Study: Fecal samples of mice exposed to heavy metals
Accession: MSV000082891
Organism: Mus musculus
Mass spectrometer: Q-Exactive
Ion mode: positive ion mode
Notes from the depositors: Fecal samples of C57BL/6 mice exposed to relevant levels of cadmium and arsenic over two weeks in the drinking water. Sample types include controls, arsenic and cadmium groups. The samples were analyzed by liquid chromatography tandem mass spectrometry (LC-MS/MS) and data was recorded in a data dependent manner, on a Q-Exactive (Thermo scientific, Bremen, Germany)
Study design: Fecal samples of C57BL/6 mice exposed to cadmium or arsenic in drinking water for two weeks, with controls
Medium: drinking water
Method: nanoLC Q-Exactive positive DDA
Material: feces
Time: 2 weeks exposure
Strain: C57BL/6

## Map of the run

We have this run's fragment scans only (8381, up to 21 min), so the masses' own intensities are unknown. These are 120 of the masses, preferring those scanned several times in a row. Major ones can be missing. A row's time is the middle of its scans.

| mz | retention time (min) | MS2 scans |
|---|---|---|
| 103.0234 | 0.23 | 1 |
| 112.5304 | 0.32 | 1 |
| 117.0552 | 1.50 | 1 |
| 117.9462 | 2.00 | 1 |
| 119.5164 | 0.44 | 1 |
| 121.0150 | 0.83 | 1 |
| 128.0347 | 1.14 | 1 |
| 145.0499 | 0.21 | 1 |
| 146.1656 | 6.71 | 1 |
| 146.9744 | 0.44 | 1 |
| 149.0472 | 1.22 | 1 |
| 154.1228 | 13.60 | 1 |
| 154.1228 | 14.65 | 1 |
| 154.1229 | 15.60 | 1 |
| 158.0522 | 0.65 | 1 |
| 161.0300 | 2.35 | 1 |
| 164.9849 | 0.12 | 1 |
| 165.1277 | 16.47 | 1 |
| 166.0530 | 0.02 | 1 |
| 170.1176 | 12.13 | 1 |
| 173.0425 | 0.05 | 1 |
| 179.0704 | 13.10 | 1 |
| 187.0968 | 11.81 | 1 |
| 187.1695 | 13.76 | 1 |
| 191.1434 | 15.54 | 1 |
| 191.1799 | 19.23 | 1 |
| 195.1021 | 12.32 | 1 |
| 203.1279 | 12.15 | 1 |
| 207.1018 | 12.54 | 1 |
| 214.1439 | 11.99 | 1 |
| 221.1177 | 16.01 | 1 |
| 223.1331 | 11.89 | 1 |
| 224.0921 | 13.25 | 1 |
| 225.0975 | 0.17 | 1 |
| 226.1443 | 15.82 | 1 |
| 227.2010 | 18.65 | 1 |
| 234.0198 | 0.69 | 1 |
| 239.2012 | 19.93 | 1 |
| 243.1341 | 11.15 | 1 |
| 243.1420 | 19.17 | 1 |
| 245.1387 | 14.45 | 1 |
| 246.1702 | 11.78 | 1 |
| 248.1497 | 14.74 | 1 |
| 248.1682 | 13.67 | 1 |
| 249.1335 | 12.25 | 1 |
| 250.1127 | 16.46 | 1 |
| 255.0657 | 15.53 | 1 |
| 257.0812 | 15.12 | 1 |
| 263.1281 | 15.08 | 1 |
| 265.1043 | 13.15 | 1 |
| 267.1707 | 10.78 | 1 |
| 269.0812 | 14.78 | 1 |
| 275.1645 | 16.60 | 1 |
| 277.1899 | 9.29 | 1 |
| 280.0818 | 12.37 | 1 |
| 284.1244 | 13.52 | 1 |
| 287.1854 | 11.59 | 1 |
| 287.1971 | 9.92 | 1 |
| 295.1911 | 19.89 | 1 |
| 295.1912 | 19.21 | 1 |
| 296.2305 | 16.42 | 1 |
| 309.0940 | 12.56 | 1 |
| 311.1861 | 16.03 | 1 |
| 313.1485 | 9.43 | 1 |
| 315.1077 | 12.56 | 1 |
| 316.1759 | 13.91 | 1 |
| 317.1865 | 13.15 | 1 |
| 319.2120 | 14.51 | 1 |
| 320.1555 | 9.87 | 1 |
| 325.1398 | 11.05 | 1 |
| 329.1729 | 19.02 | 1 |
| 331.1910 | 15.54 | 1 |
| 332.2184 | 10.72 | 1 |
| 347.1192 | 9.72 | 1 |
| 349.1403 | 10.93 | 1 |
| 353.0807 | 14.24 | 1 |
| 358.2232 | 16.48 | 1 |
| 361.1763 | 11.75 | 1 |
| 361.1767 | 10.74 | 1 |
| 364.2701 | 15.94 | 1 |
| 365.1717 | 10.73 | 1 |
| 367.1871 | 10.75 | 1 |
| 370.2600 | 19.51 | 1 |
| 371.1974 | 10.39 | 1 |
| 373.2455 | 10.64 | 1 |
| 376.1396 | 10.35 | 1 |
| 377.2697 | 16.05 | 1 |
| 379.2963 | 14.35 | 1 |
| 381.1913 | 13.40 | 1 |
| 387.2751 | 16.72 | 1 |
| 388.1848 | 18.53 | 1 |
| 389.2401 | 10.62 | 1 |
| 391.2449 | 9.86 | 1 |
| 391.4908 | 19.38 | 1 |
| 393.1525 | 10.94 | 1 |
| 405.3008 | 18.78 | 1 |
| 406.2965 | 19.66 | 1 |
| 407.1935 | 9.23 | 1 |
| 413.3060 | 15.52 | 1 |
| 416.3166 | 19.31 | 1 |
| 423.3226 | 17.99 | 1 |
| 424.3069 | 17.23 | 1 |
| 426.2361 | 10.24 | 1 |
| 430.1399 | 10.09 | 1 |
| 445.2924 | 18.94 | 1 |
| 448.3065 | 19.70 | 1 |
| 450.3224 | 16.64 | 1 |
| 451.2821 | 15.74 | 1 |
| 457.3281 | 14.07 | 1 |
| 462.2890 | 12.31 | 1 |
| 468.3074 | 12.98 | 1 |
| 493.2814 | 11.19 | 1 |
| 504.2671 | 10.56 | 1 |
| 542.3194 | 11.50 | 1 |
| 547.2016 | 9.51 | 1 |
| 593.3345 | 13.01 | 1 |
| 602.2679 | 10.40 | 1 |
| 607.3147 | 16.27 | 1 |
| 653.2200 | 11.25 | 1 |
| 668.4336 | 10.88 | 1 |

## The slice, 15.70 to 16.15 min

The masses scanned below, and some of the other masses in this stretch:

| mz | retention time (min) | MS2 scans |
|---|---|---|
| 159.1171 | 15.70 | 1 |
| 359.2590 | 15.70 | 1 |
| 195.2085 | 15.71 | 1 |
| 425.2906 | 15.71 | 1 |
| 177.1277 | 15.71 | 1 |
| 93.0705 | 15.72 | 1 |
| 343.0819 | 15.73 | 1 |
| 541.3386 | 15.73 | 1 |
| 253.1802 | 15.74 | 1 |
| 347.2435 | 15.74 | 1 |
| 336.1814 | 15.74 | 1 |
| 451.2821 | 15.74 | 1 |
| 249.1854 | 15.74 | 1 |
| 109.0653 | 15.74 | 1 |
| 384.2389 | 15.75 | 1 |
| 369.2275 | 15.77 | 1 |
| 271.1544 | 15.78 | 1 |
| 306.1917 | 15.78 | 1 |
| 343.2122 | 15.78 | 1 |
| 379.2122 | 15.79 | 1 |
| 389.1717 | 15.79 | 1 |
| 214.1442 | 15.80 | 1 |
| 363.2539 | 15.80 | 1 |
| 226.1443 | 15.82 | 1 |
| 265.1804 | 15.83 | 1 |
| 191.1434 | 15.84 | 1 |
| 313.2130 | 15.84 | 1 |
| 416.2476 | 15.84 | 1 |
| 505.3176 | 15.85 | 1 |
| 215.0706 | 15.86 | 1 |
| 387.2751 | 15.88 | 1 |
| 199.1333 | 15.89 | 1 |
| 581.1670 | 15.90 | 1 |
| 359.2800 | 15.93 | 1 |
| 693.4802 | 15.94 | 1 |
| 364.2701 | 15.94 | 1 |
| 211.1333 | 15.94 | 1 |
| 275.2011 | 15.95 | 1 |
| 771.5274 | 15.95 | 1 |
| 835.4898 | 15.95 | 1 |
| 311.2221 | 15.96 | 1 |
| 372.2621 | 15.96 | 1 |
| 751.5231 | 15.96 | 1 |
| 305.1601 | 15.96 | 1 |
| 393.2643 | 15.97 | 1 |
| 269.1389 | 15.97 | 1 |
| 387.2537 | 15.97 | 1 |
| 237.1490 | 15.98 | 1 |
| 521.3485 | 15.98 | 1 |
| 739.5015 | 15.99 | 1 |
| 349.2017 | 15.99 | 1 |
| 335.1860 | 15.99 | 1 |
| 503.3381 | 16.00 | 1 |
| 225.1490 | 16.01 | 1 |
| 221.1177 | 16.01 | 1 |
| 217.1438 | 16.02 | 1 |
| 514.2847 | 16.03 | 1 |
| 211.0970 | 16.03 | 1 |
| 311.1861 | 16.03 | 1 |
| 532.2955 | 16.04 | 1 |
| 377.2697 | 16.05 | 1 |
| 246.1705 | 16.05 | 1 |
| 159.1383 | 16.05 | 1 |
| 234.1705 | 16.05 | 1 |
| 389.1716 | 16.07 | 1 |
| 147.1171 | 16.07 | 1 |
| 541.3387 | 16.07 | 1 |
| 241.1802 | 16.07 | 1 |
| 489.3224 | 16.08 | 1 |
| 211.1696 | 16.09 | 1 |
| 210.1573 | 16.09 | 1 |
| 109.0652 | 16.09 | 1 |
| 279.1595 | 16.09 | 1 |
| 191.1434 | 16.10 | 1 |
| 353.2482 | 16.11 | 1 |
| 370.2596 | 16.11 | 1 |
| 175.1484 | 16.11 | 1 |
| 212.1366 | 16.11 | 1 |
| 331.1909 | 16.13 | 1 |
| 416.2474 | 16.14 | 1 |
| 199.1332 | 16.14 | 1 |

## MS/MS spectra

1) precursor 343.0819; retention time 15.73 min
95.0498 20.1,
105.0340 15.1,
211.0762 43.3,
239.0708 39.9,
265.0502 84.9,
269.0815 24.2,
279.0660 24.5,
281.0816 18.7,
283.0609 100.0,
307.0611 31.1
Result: C18H15O7+; most likely C18H14O7 as [M+H]+. No structure assigned.
Annotated peaks:
m/z 95.0498 C6H7O+
m/z 105.0340 C7H5O+
m/z 211.0762 C14H11O2+
m/z 239.0708 C15H11O3+
m/z 265.0502 C16H9O4+
m/z 269.0815 C16H13O4+
m/z 279.0660 C17H11O4+
m/z 281.0816 C17H13O4+
m/z 283.0609 C16H11O5+
m/z 307.0611 C18H11O5+

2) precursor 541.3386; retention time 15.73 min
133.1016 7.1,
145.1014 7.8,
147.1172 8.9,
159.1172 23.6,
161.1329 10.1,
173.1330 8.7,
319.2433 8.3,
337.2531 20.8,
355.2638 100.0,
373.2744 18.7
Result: C29H49O9+; most likely C29H48O9 as [M+H]+. No structure assigned. Some main peaks are unassigned, so the spectrum may be mixed.

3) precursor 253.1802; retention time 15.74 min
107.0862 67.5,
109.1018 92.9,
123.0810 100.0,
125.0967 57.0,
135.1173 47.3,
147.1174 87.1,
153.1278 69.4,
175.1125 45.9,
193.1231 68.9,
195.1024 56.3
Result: C15H25O3+; most likely C15H24O3 as [M+H]+. No structure assigned.
Annotated peaks:
m/z 107.0862 C8H11+
m/z 109.1018 C8H13+
m/z 123.0810 C8H11O+
m/z 125.0967 C8H13O+
m/z 135.1173 C10H15+
m/z 147.1174 C11H15+
m/z 153.1278 C10H17O+
m/z 175.1125 C12H15O+
m/z 193.1231 C12H17O2+
m/z 195.1024 C11H15O3+

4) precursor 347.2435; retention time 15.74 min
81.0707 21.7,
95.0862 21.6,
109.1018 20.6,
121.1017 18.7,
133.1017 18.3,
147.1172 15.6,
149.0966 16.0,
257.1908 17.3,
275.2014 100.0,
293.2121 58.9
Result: C18H35O6+; most likely C18H34O6 as [M+H]+. No structure assigned. Likely class: Fatty Acyls.
Annotated peaks:
m/z 81.0707 C6H9+
m/z 95.0862 C7H11+
m/z 109.1018 C8H13+
m/z 121.1017 C9H13+
m/z 133.1017 C10H13+
m/z 147.1172 C11H15+
m/z 149.0966 C10H13O+
m/z 257.1908 C18H25O+
m/z 275.2014 C18H27O2+
m/z 293.2121 C18H29O3+

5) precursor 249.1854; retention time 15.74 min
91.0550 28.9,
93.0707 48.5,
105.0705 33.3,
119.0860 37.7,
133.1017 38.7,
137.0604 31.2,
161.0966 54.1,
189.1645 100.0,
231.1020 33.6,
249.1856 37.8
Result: Ion formula C16H25O2+; adduct and structure open.
Annotated peaks:
m/z 91.0550 C7H7+
m/z 93.0707 C7H9+
m/z 105.0705 C8H9+
m/z 119.0860 C9H11+
m/z 133.1017 C10H13+
m/z 137.0604 C8H9O2+
m/z 161.0966 C11H13O+
m/z 189.1645 C14H21+
m/z 249.1856 precursor

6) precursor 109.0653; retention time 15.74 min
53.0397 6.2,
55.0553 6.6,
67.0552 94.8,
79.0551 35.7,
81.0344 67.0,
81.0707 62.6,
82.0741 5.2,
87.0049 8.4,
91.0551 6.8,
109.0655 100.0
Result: Ion formula C7H9O+; adduct and structure open.
Annotated peaks:
m/z 53.0397 C4H5+
m/z 55.0553 C4H7+
m/z 67.0552 C5H7+
m/z 79.0551 C6H7+
m/z 81.0344 C5H5O+
m/z 81.0707 C6H9+
m/z 91.0551 C7H7+
m/z 109.0655 precursor

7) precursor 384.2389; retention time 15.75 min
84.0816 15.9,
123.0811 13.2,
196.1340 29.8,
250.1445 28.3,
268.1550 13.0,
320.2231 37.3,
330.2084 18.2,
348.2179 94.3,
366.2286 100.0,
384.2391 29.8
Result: Ion formula C20H34NO6+; adduct and structure open.
Annotated peaks:
m/z 84.0816 C5H10N+
m/z 123.0811 C8H11O+
m/z 196.1340 C11H18NO2+
m/z 250.1445 C14H20NO3+
m/z 268.1550 C14H22NO4+
m/z 320.2231 C19H30NO3+
m/z 330.2084 C20H28NO3+
m/z 348.2179 C20H30NO4+
m/z 366.2286 C20H32NO5+
m/z 384.2391 precursor

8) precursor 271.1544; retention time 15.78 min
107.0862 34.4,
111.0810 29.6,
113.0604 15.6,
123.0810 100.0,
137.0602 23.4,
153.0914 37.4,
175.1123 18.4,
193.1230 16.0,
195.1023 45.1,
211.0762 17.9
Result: Ion formula C14H23O5+; adduct and structure open.
Annotated peaks:
m/z 107.0862 C8H11+
m/z 111.0810 C7H11O+
m/z 113.0604 C6H9O2+
m/z 123.0810 C8H11O+
m/z 137.0602 C8H9O2+
m/z 153.0914 C9H13O2+
m/z 175.1123 C12H15O+
m/z 193.1230 C12H17O2+
m/z 195.1023 C11H15O3+

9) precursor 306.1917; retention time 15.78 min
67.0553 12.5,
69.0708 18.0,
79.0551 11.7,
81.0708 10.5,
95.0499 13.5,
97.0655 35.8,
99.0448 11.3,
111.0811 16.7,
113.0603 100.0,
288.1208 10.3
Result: C14H28NO6+; most likely C14H24O6 as [M+NH4]+. No structure assigned.
Annotated peaks:
m/z 67.0553 C5H7+
m/z 69.0708 C5H9+
m/z 79.0551 C6H7+
m/z 81.0708 C6H9+
m/z 95.0499 C6H7O+
m/z 97.0655 C6H9O+
m/z 99.0448 C5H7O2+
m/z 111.0811 C7H11O+
m/z 113.0603 C6H9O2+

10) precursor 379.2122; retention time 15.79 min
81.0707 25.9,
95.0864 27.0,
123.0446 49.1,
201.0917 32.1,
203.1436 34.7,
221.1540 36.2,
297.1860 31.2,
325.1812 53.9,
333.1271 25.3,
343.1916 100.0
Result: C21H31O6+; most likely C21H30O6 as [M+H]+. No structure assigned.
Annotated peaks:
m/z 81.0707 C6H9+
m/z 95.0864 C7H11+
m/z 123.0446 C7H7O2+
m/z 201.0917 C13H13O2+
m/z 203.1436 C14H19O+
m/z 221.1540 C14H21O2+
m/z 297.1860 C20H25O2+
m/z 325.1812 C21H25O3+
m/z 343.1916 C21H27O4+

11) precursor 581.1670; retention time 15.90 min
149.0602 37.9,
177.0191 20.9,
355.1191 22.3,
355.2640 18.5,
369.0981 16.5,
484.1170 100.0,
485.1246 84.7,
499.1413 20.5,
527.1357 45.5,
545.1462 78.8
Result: C30H29O12+; most likely C30H28O12 as [M+H]+. No structure assigned.
Annotated peaks:
m/z 149.0602 C9H9O2+
m/z 177.0191 C9H5O4+
m/z 355.1191 C20H19O6+
m/z 369.0981 C20H17O7+
m/z 484.1170 C28H20O8+•
m/z 485.1246 C28H21O8+
m/z 499.1413 C29H23O8+
m/z 527.1357 C30H23O9+
m/z 545.1462 C30H25O10+

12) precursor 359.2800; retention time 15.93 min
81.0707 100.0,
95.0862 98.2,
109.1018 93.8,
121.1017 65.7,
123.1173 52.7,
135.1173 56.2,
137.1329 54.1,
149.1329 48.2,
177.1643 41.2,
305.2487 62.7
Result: C20H39O5+; most likely C20H38O5 as [M+H]+. No structure assigned.
Annotated peaks:
m/z 81.0707 C6H9+
m/z 95.0862 C7H11+
m/z 109.1018 C8H13+
m/z 121.1017 C9H13+
m/z 123.1173 C9H15+
m/z 135.1173 C10H15+
m/z 137.1329 C10H17+
m/z 149.1329 C11H17+
m/z 177.1643 C13H21+
m/z 305.2487 C20H33O2+

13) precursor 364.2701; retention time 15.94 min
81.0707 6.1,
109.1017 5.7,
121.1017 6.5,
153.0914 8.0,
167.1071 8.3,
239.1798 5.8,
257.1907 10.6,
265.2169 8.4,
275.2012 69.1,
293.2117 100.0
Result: C18H38NO6+; most likely C18H34O6 as [M+NH4]+. No structure assigned. Likely class: Fatty Acyls.
Annotated peaks:
m/z 81.0707 C6H9+
m/z 109.1017 C8H13+
m/z 121.1017 C9H13+
m/z 153.0914 C9H13O2+
m/z 167.1071 C10H15O2+
m/z 265.2169 C17H29O2+
m/z 275.2012 C18H27O2+
m/z 293.2117 C18H29O3+

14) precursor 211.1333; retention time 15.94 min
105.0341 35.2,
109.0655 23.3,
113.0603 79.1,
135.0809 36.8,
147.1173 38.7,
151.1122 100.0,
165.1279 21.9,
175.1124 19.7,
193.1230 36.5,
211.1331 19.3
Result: C12H19O3+; most likely C12H18O3 as [M+H]+. No structure assigned.
Annotated peaks:
m/z 105.0341 C7H5O+
m/z 109.0655 C7H9O+
m/z 113.0603 C6H9O2+
m/z 135.0809 C9H11O+
m/z 147.1173 C11H15+
m/z 151.1122 C10H15O+
m/z 165.1279 C11H17O+
m/z 175.1124 C12H15O+
m/z 193.1230 C12H17O2+
m/z 211.1331 precursor

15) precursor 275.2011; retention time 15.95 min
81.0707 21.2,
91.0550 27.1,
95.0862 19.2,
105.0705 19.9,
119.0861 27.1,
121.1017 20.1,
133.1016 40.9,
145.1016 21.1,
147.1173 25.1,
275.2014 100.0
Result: Ion formula C18H27O2+; adduct and structure open. Likely class: Fatty Acyls. May be an in-source fragment.
Annotated peaks:
m/z 81.0707 C6H9+
m/z 91.0550 C7H7+
m/z 95.0862 C7H11+
m/z 105.0705 C8H9+
m/z 119.0861 C9H11+
m/z 121.1017 C9H13+
m/z 133.1016 C10H13+
m/z 145.1016 C11H13+
m/z 147.1173 C11H15+
m/z 275.2014 precursor

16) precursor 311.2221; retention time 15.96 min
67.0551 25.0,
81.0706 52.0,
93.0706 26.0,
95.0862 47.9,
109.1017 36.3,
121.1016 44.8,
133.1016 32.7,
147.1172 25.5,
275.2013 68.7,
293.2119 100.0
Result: Ion formula C18H31O4+; adduct and structure open. Likely class: Fatty Acyls.
Annotated peaks:
m/z 67.0551 C5H7+
m/z 81.0706 C6H9+
m/z 93.0706 C7H9+
m/z 95.0862 C7H11+
m/z 109.1017 C8H13+
m/z 121.1016 C9H13+
m/z 133.1016 C10H13+
m/z 147.1172 C11H15+
m/z 275.2013 C18H27O2+
m/z 293.2119 C18H29O3+

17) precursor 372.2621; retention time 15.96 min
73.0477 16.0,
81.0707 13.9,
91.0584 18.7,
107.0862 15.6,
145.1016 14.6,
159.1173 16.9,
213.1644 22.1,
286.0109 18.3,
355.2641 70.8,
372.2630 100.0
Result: Best ion formula, uncertain: C24H35O3+. The selected precursor is its M+1 isotope peak.

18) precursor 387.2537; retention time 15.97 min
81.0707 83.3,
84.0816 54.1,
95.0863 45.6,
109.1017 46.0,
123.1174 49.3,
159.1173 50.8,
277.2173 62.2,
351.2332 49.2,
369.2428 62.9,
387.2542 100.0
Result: Neutral losses: 2 H2O to 351.2332. Fragments with one fitting formula: 159.1173 C12H15+, 123.1174 C9H15+, 109.1017 C8H13+, 95.0863 C7H11+, 84.0816 C5H10N+, 81.0707 C6H9+. Often a marker: 84.0816 (lysine or pipecolate immonium); isomers are possible.

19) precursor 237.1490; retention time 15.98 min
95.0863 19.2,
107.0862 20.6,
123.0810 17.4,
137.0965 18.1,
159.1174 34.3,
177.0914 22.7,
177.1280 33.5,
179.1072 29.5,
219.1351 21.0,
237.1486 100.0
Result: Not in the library, but it fragments like Eremofortin B (C=C(C)C1CC2(C)C(=CC1=O)C1OC1C(O)C2C) offset by -12.0000 = -C. That gives C14H20O3 ([M+H]+). The formula is firmer than the structure.
Annotated peaks:
m/z 95.0863 C7H11+
m/z 107.0862 C8H11+
m/z 123.0810 C8H11O+
m/z 137.0965 C9H13O+
m/z 159.1174 C12H15+
m/z 177.0914 C11H13O2+
m/z 177.1280 C12H17O+
m/z 179.1072 C11H15O2+
m/z 237.1486 precursor

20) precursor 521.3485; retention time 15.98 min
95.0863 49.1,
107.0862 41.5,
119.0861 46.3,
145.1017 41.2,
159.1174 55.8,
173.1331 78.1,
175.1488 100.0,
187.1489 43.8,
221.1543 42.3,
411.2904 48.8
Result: Ion formula C30H49O7+; adduct and structure open.
Annotated peaks:
m/z 95.0863 C7H11+
m/z 107.0862 C8H11+
m/z 119.0861 C9H11+
m/z 145.1017 C11H13+
m/z 159.1174 C12H15+
m/z 173.1331 C13H17+
m/z 175.1488 C13H19+
m/z 187.1489 C14H19+
m/z 221.1543 C14H21O2+
m/z 411.2904 C27H39O3+

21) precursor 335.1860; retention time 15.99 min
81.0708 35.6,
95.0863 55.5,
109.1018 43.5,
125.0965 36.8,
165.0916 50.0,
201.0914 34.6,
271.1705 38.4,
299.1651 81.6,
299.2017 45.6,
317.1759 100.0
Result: Ion formula C19H27O5+; adduct and structure open.
Annotated peaks:
m/z 81.0708 C6H9+
m/z 95.0863 C7H11+
m/z 109.1018 C8H13+
m/z 125.0965 C8H13O+
m/z 165.0916 C10H13O2+
m/z 201.0914 C13H13O2+
m/z 271.1705 C18H23O2+
m/z 299.1651 C19H23O3+
m/z 317.1759 C19H25O4+

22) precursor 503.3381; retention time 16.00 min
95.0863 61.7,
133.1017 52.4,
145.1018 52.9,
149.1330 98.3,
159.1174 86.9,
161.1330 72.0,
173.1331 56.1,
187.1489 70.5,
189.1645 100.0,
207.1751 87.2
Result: Ion formula C30H47O6+; adduct and structure open. Likely class: Prenol lipids.
Annotated peaks:
m/z 95.0863 C7H11+
m/z 133.1017 C10H13+
m/z 145.1018 C11H13+
m/z 149.1330 C11H17+
m/z 159.1174 C12H15+
m/z 161.1330 C12H17+
m/z 173.1331 C13H17+
m/z 187.1489 C14H19+
m/z 189.1645 C14H21+
m/z 207.1751 C14H23O+

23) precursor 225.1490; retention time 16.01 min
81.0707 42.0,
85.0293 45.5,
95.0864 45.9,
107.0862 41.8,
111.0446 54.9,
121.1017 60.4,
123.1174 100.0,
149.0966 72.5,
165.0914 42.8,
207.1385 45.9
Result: C13H21O3+; most likely C13H20O3 as [M+H]+. No structure assigned.
Annotated peaks:
m/z 81.0707 C6H9+
m/z 85.0293 C4H5O2+
m/z 95.0864 C7H11+
m/z 107.0862 C8H11+
m/z 111.0446 C6H7O2+
m/z 121.1017 C9H13+
m/z 123.1174 C9H15+
m/z 149.0966 C10H13O+
m/z 165.0914 C10H13O2+
m/z 207.1385 C13H19O2+

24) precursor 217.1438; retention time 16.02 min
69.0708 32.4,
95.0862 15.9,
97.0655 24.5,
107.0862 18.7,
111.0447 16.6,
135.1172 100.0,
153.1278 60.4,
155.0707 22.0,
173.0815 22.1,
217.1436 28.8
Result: Ion formula C11H21O4+; adduct and structure open.
Annotated peaks:
m/z 69.0708 C5H9+
m/z 95.0862 C7H11+
m/z 97.0655 C6H9O+
m/z 107.0862 C8H11+
m/z 111.0447 C6H7O2+
m/z 135.1172 C10H15+
m/z 153.1278 C10H17O+
m/z 155.0707 C8H11O3+
m/z 173.0815 C8H13O4+
m/z 217.1436 precursor

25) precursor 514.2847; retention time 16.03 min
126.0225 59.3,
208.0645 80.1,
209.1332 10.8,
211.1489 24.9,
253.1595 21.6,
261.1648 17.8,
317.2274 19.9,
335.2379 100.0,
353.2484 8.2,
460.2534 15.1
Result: Ion formula C26H44NO7S+; adduct and structure open. Likely class: Steroids and steroid derivatives.
Annotated peaks:
m/z 126.0225 C2H8NO3S+
m/z 208.0645 C7H14NO4S+
m/z 209.1332 C16H17+
m/z 211.1489 C16H19+
m/z 253.1595 C18H21O+
m/z 261.1648 C20H21+
m/z 317.2274 C24H29+
m/z 335.2379 C24H31O+
m/z 353.2484 C24H33O2+
m/z 460.2534 C26H38NO4S+

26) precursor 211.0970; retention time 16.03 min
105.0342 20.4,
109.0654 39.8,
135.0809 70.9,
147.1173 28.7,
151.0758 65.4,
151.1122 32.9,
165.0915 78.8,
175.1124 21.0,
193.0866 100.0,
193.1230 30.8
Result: Ion formula C11H15O4+; adduct and structure open.
Annotated peaks:
m/z 105.0342 C7H5O+
m/z 109.0654 C7H9O+
m/z 135.0809 C9H11O+
m/z 151.0758 C9H11O2+
m/z 165.0915 C10H13O2+
m/z 193.0866 C11H13O3+

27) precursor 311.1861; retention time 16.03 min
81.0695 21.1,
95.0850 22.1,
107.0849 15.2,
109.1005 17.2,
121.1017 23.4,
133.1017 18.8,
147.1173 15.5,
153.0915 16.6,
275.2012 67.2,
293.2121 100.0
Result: Best ion formula, uncertain: C17H27O5+.

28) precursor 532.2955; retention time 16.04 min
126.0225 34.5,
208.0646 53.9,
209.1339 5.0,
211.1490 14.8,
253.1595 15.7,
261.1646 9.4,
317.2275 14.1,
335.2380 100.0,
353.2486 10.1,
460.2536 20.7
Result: C26H46NO8S+; most likely C26H45NO8S as [M+H]+. No structure assigned. Likely class: Steroids and steroid derivatives.
Annotated peaks:
m/z 126.0225 C2H8NO3S+
m/z 208.0646 C7H14NO4S+
m/z 209.1339 C16H17+
m/z 211.1490 C16H19+
m/z 253.1595 C18H21O+
m/z 261.1646 C20H21+
m/z 317.2275 C24H29+
m/z 335.2380 C24H31O+
m/z 353.2486 C24H33O2+
m/z 460.2536 C26H38NO4S+
Possible structures for C26H45NO8S [M+H]+ (probability):
CC(CCC(=O)NCCS(=O)(=O)O)C1CCC2C3C(O)CC4C(O)C(O)CCC4(C)C3CC(O)C12C: 5%
CC(CCC(=O)NCCS(=O)(=O)O)C1CCC2C3C(O)C(O)C4CC(O)CCC4(C)C3CC(O)C12C (in silico): 4%
CC(CCC(=O)NCCS(=O)(=O)O)C1CCC2(O)C3C(O)CC4CC(O)CC(O)C4(C)C3CCC12C: 4%
not listed: 87%

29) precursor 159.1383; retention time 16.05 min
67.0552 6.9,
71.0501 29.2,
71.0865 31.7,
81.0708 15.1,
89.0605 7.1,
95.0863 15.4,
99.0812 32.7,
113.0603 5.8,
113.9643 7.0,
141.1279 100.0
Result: C9H19O2+; most likely C9H18O2 as [M+H]+. No structure assigned.
Annotated peaks:
m/z 67.0552 C5H7+
m/z 71.0501 C4H7O+
m/z 71.0865 C5H11+
m/z 81.0708 C6H9+
m/z 95.0863 C7H11+
m/z 99.0812 C6H11O+
m/z 141.1279 C9H17O+
Possible structures for C9H18O2 [M+H]+ (probability):
1-hydroxynonan-4-one, CCCCCC(=O)CCCO: 18%
1-hydroxy-7-methyloctan-4-one, CC(C)CCC(=O)CCCO: 4%
not listed: 78%

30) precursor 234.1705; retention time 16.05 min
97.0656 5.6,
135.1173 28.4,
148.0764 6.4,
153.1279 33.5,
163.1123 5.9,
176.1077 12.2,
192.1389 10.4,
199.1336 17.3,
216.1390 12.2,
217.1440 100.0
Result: Ion formula C11H24NO4+; adduct and structure open.
Annotated peaks:
m/z 97.0656 C6H9O+
m/z 135.1173 C10H15+
m/z 153.1279 C10H17O+
m/z 163.1123 C11H15O+
m/z 199.1336 C11H19O3+
m/z 217.1440 C11H21O4+

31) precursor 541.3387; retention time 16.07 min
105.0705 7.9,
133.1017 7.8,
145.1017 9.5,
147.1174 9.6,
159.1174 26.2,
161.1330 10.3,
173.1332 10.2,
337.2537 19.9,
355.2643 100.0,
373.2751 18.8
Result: C29H49O9+; most likely C29H48O9 as [M+H]+. No structure assigned. Some main peaks are unassigned, so the spectrum may be mixed.

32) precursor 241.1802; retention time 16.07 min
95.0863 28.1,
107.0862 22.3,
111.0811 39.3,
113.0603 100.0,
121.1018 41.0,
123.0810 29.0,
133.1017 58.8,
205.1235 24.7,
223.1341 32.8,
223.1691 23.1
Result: C14H25O3+; most likely C14H24O3 as [M+H]+. No structure assigned.
Annotated peaks:
m/z 95.0863 C7H11+
m/z 107.0862 C8H11+
m/z 111.0811 C7H11O+
m/z 113.0603 C6H9O2+
m/z 121.1018 C9H13+
m/z 123.0810 C8H11O+

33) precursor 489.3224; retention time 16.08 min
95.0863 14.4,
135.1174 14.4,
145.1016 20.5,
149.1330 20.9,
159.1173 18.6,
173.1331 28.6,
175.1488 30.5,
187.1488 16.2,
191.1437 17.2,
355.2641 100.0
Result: Best ion formula, uncertain: C29H45O6+.
Annotated peaks:
m/z 95.0863 C7H11+
m/z 135.1174 C10H15+
m/z 145.1016 C11H13+
m/z 149.1330 C11H17+
m/z 159.1173 C12H15+
m/z 173.1331 C13H17+
m/z 175.1488 C13H19+
m/z 187.1488 C14H19+
m/z 191.1437 C13H19O+
m/z 355.2641 C24H35O2+

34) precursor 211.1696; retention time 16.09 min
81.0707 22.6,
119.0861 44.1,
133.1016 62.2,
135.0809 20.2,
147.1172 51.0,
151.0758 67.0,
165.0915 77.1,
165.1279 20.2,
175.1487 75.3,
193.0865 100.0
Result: C13H23O2+; most likely C13H22O2 as [M+H]+. No structure assigned.

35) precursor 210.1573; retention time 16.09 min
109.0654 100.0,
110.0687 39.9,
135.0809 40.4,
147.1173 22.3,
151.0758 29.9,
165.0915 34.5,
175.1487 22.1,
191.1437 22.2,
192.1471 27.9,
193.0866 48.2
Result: C13H21O2+; most likely C13H20O2 as [M+H]+. No structure assigned. The selected precursor is its M+1 isotope peak.

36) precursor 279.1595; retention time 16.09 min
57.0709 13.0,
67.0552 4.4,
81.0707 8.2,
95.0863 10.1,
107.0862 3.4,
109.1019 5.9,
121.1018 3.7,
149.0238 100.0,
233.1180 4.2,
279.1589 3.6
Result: Formula C16H22O4, ion [M+H]+. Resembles Dibutyl phthalate (CCCCOC(=O)c1ccccc1C(=O)OCCCC) but not peak for peak; possibly an isomer. Could also be Diisobutyl phthalate (CC(C)COC(=O)c1ccccc1C(=O)OCC(C)C). Class: Benzenoids / Benzene and substituted derivatives.
Annotated peaks:
m/z 67.0552 C5H7+
m/z 81.0707 C6H9+
m/z 95.0863 C7H11+
m/z 109.1019 C8H13+
m/z 121.1018 C9H13+
m/z 149.0238 C8H5O3+
m/z 279.1589 precursor

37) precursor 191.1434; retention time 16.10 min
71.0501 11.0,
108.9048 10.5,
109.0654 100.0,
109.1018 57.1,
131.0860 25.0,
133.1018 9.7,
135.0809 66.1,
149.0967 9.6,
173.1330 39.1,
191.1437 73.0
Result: Ion formula C13H19O+; adduct and structure open.
Annotated peaks:
m/z 71.0501 C4H7O+
m/z 109.0654 C7H9O+
m/z 109.1018 C8H13+
m/z 131.0860 C10H11+
m/z 133.1018 C10H13+
m/z 135.0809 C9H11O+
m/z 149.0967 C10H13O+
m/z 173.1330 C13H17+
m/z 191.1437 precursor

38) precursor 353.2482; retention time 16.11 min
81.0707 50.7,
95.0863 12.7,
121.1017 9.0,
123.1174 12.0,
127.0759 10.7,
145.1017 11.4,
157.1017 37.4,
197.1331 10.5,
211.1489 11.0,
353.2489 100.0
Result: Ion formula C24H33O2+; adduct and structure open. Likely class: Steroids and steroid derivatives.
Annotated peaks:
m/z 81.0707 C6H9+
m/z 95.0863 C7H11+
m/z 121.1017 C9H13+
m/z 123.1174 C9H15+
m/z 127.0759 C7H11O2+
m/z 145.1017 C11H13+
m/z 157.1017 C12H13+
m/z 197.1331 C15H17+
m/z 211.1489 C16H19+
m/z 353.2489 precursor

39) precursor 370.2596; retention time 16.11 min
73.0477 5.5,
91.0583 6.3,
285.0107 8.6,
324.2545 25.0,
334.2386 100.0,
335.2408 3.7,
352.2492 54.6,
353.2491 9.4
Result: Ion formula C20H36NO5+; adduct and structure open.
Annotated peaks:
m/z 324.2545 C19H34NO3+
m/z 334.2386 C20H32NO3+
m/z 352.2492 C20H34NO4+

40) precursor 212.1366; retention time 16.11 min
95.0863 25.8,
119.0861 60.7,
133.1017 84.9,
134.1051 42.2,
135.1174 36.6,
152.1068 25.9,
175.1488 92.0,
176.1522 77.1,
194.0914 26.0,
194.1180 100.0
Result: Ion formula C12H19O3+; adduct and structure open. The selected precursor is its M+1 isotope peak.

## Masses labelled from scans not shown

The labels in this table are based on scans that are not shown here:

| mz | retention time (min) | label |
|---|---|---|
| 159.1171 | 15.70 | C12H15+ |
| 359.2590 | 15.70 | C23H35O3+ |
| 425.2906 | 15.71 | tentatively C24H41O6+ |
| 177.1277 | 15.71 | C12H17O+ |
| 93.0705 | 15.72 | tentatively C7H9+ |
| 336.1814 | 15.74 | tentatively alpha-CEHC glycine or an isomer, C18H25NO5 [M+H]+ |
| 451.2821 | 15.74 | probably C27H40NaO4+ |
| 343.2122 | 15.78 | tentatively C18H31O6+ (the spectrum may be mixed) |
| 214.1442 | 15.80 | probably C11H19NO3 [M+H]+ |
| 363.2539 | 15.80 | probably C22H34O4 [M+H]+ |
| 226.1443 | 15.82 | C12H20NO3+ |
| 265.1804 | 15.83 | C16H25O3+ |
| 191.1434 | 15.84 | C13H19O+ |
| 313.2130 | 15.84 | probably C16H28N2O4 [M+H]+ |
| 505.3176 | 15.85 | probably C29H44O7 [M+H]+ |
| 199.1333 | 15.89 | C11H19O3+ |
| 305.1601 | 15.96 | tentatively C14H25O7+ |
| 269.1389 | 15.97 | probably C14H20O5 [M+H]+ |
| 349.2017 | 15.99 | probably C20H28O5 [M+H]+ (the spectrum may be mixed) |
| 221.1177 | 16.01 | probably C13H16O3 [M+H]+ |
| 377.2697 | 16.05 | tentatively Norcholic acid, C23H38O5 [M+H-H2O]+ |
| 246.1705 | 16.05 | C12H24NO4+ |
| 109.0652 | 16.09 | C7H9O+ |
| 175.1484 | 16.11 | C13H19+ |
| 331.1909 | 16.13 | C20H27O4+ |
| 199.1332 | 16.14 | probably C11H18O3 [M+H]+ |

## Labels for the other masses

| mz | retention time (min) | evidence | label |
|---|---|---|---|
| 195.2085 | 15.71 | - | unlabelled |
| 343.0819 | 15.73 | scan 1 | probably C18H14O7 [M+H]+ |
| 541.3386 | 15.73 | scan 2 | probably C29H48O9 [M+H]+ (the spectrum may be mixed) |
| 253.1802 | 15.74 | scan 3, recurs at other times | probably C15H24O3 [M+H]+ (perhaps background, or a peak's tail) |
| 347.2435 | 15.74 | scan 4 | probably C18H34O6 [M+H]+ |
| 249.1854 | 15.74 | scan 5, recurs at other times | C16H25O2+ (perhaps background, or a peak's tail) |
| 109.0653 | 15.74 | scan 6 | C7H9O+ |
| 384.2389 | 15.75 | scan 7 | C20H34NO6+ |
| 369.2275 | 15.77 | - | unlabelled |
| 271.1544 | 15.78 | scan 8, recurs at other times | C14H23O5+ (perhaps background, or a peak's tail) |
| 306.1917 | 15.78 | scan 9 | probably C14H24O6 [M+NH4]+ |
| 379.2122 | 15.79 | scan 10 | probably C21H30O6 [M+H]+ |
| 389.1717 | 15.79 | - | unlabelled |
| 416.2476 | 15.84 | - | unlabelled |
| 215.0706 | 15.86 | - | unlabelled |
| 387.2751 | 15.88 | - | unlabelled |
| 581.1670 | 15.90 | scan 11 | probably C30H28O12 [M+H]+ |
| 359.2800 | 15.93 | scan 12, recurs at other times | probably C20H38O5 [M+H]+ (perhaps background, or a peak's tail) |
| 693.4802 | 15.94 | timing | probably [2M+H]+ of the molecule that gives 364.2701 (C18H34O6) |
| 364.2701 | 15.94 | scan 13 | probably C18H34O6 [M+NH4]+ |
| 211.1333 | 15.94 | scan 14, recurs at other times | probably C12H18O3 [M+H]+ (perhaps background, or a peak's tail) |
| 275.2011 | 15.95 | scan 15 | C18H27O2+ |
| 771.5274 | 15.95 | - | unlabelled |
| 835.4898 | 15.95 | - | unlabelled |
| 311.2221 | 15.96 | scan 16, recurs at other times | C18H31O4+ (perhaps background, or a peak's tail) |
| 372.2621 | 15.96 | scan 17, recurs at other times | perhaps an isotope peak of C24H35O3+ (perhaps background, or a peak's tail) |
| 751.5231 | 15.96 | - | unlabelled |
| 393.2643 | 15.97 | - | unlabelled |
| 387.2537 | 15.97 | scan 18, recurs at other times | unlabelled (perhaps background, or a peak's tail) |
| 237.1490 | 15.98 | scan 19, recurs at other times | probably C14H20O3 [M+H]+ (perhaps background, or a peak's tail) |
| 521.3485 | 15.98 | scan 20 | C30H49O7+ |
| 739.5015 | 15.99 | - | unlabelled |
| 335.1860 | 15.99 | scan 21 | C19H27O5+ |
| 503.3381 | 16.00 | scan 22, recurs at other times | C30H47O6+ (perhaps background, or a peak's tail) |
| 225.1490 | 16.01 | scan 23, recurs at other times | probably C13H20O3 [M+H]+ (perhaps background, or a peak's tail) |
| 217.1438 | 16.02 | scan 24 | C11H21O4+ |
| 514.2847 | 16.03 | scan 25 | C26H44NO7S+ |
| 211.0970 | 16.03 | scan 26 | C11H15O4+ |
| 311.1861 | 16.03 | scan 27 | tentatively C17H27O5+ |
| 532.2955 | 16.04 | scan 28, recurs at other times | probably C26H45NO8S [M+H]+ (perhaps background, or a peak's tail) |
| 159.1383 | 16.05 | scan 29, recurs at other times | probably C9H18O2 [M+H]+ (perhaps background, or a peak's tail) |
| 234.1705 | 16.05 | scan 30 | C11H24NO4+ |
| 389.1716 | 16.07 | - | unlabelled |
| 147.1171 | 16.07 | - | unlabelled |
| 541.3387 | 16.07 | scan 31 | probably C29H48O9 [M+H]+ (the spectrum may be mixed) |
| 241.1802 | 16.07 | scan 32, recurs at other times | probably C14H24O3 [M+H]+ (perhaps background, or a peak's tail) |
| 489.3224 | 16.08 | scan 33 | tentatively C29H45O6+ |
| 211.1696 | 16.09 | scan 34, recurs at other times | probably C13H22O2 [M+H]+ (perhaps background, or a peak's tail) |
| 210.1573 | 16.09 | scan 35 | perhaps an isotope peak of C13H21O2+ |
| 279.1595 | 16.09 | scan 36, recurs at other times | tentatively Dibutyl phthalate or an isomer, C16H22O4 [M+H]+, usually a lab contaminant (perhaps background, or a peak's tail) |
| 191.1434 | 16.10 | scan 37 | C13H19O+ |
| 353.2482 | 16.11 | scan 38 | C24H33O2+ |
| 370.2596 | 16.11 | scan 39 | C20H36NO5+ |
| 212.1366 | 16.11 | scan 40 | perhaps an isotope peak of C12H19O3+ |
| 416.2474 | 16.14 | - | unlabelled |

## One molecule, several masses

- At 15.94 min, 2 masses probably come from one molecule, C18H34O6: 364.2701 [M+NH4]+ and 693.4802 [2M+H]+.